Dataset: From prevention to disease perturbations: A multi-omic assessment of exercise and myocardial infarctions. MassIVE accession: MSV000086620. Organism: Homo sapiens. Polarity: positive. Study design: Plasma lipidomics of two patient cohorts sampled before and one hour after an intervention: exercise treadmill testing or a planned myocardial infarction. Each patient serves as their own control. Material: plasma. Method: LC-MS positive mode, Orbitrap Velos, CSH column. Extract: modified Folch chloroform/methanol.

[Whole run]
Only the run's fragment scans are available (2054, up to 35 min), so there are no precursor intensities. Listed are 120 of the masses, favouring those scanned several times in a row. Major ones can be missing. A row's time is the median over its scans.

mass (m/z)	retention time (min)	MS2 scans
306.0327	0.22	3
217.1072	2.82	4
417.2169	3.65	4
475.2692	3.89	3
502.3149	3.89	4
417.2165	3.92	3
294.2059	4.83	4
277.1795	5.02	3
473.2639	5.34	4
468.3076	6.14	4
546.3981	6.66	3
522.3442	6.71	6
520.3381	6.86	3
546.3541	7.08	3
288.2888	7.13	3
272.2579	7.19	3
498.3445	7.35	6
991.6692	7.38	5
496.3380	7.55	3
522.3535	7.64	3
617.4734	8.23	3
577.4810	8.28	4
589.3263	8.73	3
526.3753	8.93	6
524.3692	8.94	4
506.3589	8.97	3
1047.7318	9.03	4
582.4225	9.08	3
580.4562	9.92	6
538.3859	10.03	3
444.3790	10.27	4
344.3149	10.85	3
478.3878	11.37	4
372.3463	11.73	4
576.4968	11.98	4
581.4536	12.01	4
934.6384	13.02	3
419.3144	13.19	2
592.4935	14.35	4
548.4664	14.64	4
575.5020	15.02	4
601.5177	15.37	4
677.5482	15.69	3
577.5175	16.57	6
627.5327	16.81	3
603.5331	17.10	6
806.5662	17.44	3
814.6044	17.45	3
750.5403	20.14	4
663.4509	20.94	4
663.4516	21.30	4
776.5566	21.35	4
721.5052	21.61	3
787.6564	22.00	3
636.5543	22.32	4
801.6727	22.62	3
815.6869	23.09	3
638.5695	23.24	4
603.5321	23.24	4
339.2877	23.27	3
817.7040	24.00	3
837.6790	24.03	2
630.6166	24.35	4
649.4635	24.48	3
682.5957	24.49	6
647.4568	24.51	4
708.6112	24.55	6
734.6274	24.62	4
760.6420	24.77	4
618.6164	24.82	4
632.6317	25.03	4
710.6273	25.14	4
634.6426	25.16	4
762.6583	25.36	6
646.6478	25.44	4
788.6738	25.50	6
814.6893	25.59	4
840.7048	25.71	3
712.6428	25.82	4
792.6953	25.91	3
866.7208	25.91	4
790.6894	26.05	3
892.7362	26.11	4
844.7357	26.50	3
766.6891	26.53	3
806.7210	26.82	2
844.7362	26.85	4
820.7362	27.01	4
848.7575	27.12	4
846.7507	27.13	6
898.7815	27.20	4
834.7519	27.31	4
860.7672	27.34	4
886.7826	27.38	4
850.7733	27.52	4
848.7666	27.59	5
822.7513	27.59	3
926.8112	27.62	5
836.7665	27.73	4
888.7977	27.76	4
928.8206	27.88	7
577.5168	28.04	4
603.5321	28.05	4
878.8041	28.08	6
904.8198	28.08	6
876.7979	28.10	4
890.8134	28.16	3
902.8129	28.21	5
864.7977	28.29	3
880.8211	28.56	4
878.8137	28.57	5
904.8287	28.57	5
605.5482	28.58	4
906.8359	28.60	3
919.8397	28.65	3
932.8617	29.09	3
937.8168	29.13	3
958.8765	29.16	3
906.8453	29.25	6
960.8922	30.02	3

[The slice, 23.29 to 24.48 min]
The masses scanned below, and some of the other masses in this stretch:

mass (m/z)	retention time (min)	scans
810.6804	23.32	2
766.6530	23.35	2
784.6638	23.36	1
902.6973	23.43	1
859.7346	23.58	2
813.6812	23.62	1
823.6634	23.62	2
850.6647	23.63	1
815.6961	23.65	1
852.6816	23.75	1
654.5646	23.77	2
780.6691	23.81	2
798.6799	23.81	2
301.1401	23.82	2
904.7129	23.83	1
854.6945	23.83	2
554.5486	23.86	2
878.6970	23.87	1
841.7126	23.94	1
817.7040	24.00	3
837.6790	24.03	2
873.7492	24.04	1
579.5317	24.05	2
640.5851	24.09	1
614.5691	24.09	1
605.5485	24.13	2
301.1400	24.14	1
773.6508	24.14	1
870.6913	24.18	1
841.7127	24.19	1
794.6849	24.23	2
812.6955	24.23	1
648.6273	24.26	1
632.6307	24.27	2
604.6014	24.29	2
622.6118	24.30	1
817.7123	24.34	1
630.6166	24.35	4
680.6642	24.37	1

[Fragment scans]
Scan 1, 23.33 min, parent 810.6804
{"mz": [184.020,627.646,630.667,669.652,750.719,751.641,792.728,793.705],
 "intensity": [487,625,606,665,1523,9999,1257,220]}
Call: Composition C48H92NO8+; not identified further. This scan alone may not settle the call. Estimated probability 0.93.
Peak formulas, by exact mass:
m/z 751.641 C46H87O7+
m/z 669.652 C46H85O2+

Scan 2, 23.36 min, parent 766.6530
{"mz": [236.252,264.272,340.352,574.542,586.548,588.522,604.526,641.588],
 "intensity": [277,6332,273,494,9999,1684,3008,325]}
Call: Likely formula C46H89NO8 ([M+H-H2O]+, ion C46H88NO7+). This scan alone may not settle the call. Estimated probability 0.92.
Peak formulas, by exact mass:
m/z 586.548 C43H70+•
m/z 574.542 C34H72NO5+

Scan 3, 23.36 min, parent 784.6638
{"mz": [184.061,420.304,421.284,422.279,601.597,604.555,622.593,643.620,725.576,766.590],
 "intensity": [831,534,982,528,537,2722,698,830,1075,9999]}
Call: Tentative composition C46H90NO8+. This scan alone may not settle the call. Much of the strong signal is not assigned to this ion.

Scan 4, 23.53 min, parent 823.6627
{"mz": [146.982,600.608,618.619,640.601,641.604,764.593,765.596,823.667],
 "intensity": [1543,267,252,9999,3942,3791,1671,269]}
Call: Likely formula C46H93N2O6P ([M+Na]+, ion C46H93N2NaO6P+). Estimated probability 0.89. Likely class: Sphingolipids.
Peak formulas, by exact mass:
m/z 823.667 C46H93N2NaO6P+ precursor
m/z 764.593 C43H84NNaO6P+
m/z 146.982 C2H5NaO4P+

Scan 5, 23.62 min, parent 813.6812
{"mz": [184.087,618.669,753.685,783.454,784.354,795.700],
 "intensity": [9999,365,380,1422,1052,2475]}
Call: Likely formula C47H93N2O6P ([M+H]+, ion C47H94N2O6P+). This scan alone may not settle the call. Estimated probability 0.76.

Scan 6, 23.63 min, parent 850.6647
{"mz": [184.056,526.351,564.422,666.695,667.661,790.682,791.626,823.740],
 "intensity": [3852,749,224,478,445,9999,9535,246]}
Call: Composition C50H93NO7P+; not identified further. This scan alone may not settle the call.

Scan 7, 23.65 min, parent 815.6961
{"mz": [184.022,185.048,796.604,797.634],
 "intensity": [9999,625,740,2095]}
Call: Tentative composition C47H96N2O6P+. Much of the strong signal is not assigned to this ion.

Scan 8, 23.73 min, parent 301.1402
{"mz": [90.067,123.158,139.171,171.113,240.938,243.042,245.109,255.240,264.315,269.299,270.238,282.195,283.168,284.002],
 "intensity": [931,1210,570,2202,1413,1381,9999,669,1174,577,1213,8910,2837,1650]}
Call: Tentative composition C16H22NaO4+. This scan alone may not settle the call.

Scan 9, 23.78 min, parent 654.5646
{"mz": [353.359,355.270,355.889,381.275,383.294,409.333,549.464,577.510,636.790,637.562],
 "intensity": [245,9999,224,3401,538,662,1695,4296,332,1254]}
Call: Tentative composition C39H76NO6+.

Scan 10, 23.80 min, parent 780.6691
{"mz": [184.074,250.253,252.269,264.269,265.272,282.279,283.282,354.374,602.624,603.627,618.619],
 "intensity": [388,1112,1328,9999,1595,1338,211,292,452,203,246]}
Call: Likely formula C47H91NO8 ([M+H-H2O]+, ion C47H90NO7+). Estimated probability 0.98. Likely class: Sphingolipids.
Peak formulas, by exact mass:
m/z 602.624 C41H80NO+
m/z 282.279 C18H36NO+
m/z 264.269 C18H34N+
m/z 252.269 C17H34N+
m/z 250.253 C17H32N+

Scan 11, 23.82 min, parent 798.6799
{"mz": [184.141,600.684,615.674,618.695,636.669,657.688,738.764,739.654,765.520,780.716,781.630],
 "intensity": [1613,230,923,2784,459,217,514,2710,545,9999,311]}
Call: Composition C47H92NO8+; not identified further. This scan alone may not settle the call.

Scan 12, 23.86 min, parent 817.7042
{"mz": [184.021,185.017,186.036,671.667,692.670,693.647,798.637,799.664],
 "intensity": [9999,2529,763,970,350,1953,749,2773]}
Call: Tentative composition C47H96N2O6P+. The selected precursor is its M+2 isotope peak.

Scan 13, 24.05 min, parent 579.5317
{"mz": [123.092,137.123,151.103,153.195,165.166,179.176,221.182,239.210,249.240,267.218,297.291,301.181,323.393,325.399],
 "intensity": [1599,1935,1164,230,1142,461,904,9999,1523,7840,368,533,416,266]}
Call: Composition C37H71O4+; not identified further. This scan alone may not settle the call. Much of the strong signal is not assigned to this ion.

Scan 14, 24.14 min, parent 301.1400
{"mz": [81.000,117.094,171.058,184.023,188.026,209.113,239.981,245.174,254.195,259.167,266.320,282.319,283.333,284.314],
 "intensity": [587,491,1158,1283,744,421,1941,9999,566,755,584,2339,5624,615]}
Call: Tentative composition C16H22NaO4+. This scan alone may not settle the call.

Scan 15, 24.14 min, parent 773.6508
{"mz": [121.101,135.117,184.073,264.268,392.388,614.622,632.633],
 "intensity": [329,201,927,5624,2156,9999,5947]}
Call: Composition C44H90N2O6P+; not identified further. Estimated probability 1.00. Likely class: Organic phosphoric acids and derivatives.
Peak formulas, by exact mass:
m/z 632.633 C42H82NO2+
m/z 614.622 C42H80NO+
m/z 392.388 C26H50NO+
m/z 264.268 C18H34N+
m/z 184.073 C5H15NO4P+

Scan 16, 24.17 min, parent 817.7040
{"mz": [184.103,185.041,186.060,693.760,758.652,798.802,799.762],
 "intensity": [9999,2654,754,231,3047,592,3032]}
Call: Tentative composition C47H96N2O6P+. The selected precursor is its M+2 isotope peak.

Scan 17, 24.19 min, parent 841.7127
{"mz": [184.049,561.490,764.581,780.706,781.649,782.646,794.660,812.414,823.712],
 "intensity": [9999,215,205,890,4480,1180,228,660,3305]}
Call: Likely the lipid SM 44:2;O2 (C49H97N2O6P, [M+H]+). This scan alone may not settle the call. Estimated probability 0.75.
Peak formulas, by exact mass:
m/z 781.649 C47H90O6P+

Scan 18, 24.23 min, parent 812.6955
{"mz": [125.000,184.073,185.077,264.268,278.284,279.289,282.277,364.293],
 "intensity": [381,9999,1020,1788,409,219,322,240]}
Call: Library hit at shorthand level: HexCer 18:1;O2/24:0 | C48H93NO8 | [M+H]+. (hexosylceramide).
Peak formulas, by exact mass:
m/z 264.268 C18H34N+

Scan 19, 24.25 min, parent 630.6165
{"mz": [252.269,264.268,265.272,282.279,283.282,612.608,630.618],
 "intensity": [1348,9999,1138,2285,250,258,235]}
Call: [M+H-H2O]+ of Cer 18:1;O2/24:1, C42H81NO3 (rule-based lipid annotation).
Peak formulas, by exact mass:
m/z 630.618 C42H80NO2+ precursor
m/z 282.279 C18H36NO+
m/z 264.268 C18H34N+
m/z 252.269 C17H34N+

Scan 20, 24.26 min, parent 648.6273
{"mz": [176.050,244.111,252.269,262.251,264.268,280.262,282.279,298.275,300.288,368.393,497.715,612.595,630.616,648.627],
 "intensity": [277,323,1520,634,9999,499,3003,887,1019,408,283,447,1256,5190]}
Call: Cer 18:1;O2/24:1, C42H81NO3, [M+H]+; ceramide by its class-specific fragments.
Peak formulas, by exact mass:
m/z 648.627 C42H82NO3+ precursor
m/z 630.616 C42H80NO2+
m/z 300.288 C18H38NO2+
m/z 298.275 C18H36NO2+
m/z 282.279 C18H36NO+
m/z 280.262 C18H34NO+
m/z 264.268 C18H34N+
m/z 252.269 C17H34N+

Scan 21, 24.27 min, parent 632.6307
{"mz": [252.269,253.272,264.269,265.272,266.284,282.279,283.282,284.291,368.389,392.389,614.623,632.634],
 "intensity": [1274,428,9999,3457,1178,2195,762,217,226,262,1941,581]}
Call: Cer 18:1;O2/24:0, C42H83NO3, [M+H-H2O]+; ceramide by its class-specific fragments.
Peak formulas, by exact mass:
m/z 632.634 C42H82NO2+ precursor
m/z 614.623 C42H80NO+
m/z 282.279 C18H36NO+
m/z 266.284 C18H36N+
m/z 264.269 C18H34N+
m/z 252.269 C17H34N+

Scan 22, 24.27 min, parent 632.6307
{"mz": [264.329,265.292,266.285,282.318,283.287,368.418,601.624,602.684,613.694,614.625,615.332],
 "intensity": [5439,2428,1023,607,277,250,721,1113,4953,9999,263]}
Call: Composition C42H82NO2+; not identified further. This scan alone may not settle the call. Much of the strong signal is not assigned to this ion.

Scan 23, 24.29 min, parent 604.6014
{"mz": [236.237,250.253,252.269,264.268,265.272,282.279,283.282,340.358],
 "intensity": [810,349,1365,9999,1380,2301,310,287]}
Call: Fragments are those of a ceramide. Mass fits Cer 18:1;O2/22:0, C40H79NO3, as [M+H-H2O]+. Double-bond positions are not determined.
Peak formulas, by exact mass:
m/z 282.279 C18H36NO+
m/z 264.268 C18H34N+
m/z 252.269 C17H34N+
m/z 236.237 C16H30N+

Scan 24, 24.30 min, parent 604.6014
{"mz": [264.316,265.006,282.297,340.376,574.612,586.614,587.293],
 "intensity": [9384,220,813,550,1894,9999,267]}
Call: Composition C40H78NO2+; not identified further. This scan alone may not settle the call. Much of the strong signal is not assigned to this ion.

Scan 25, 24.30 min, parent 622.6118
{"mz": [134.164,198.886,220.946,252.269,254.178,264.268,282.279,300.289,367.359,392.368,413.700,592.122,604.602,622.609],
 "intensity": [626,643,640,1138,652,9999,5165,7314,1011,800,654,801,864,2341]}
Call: Elutes with scan 23, and together they fit one molecule, C40H79NO3, as [M+H-H2O]+ there and [M+H]+ here. Level 3: Cer 18:1;O2/22:0 | C40H79NO3 | [M+H]+.
Peak formulas, by exact mass:
m/z 622.609 C40H80NO3+ precursor
m/z 604.602 C40H78NO2+
m/z 300.289 C18H38NO2+
m/z 282.279 C18H36NO+
m/z 264.268 C18H34N+

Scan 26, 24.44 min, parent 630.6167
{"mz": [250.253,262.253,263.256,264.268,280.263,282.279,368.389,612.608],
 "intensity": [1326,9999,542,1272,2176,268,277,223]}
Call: Tentatively the lipid Cer 42:2;O2 (C42H81NO3, [M+H-H2O]+). Estimated probability 0.65.
Peak formulas, by exact mass:
m/z 280.263 C18H34NO+
m/z 264.268 C18H34N+
m/z 262.253 C18H32N+
m/z 250.253 C17H32N+

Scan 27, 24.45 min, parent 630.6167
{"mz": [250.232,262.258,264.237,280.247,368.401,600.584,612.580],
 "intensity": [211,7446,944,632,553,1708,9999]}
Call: Composition C42H80NO2+; not identified further. This scan alone may not settle the call.

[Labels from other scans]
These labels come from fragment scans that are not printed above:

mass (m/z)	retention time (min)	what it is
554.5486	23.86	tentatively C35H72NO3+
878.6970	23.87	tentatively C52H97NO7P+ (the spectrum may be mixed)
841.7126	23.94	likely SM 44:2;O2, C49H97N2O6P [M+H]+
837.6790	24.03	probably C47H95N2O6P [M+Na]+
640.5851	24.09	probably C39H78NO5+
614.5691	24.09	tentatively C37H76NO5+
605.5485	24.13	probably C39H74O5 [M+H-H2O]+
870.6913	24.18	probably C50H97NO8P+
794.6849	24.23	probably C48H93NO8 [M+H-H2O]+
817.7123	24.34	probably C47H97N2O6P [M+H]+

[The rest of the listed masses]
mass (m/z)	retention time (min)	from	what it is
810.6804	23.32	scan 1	probably C48H92NO8+
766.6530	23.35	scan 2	probably C46H89NO8 [M+H-H2O]+
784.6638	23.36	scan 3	tentatively C46H90NO8+ (the spectrum may be mixed)
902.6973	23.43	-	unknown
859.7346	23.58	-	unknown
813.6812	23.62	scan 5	probably C47H93N2O6P [M+H]+
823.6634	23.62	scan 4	probably C46H93N2O6P [M+Na]+
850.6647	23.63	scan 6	probably C50H93NO7P+
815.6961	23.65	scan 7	tentatively C47H96N2O6P+ (the spectrum may be mixed)
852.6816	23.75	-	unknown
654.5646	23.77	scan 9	tentatively C39H76NO6+
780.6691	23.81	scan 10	probably C47H91NO8 [M+H-H2O]+
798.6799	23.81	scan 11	probably C47H92NO8+
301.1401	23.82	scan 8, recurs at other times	tentatively C16H22NaO4+ (perhaps background, or a peak's tail)
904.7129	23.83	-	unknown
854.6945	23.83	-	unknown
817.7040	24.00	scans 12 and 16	perhaps an isotope peak of C47H96N2O6P+
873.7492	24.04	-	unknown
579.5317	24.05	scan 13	probably C37H71O4+ (the spectrum may be mixed)
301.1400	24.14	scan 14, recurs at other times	tentatively C16H22NaO4+ (perhaps background, or a peak's tail)
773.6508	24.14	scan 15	C44H90N2O6P+
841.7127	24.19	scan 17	likely SM 44:2;O2, C49H97N2O6P [M+H]+
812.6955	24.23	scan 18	putatively HexCer 18:1;O2/24:0, C48H93NO8 [M+H]+
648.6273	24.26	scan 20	Cer 18:1;O2/24:1, C42H81NO3 [M+H]+
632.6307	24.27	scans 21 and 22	Cer 18:1;O2/24:0, C42H83NO3 [M+H-H2O]+
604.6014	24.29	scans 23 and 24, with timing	probably [M+H-H2O]+ of the molecule that gives 622.6118 (Cer 18:1;O2/22:0)
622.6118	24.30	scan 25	Cer 18:1;O2/22:0, C40H79NO3 [M+H]+
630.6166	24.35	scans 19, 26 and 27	Cer 18:1;O2/24:1, C42H81NO3 [M+H-H2O]+
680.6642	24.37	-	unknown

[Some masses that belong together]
- At 24.30 min, 2 masses probably come from one molecule, Cer 18:1;O2/22:0 (C40H79NO3): 622.6118 [M+H]+ and 604.6014 [M+H-H2O]+.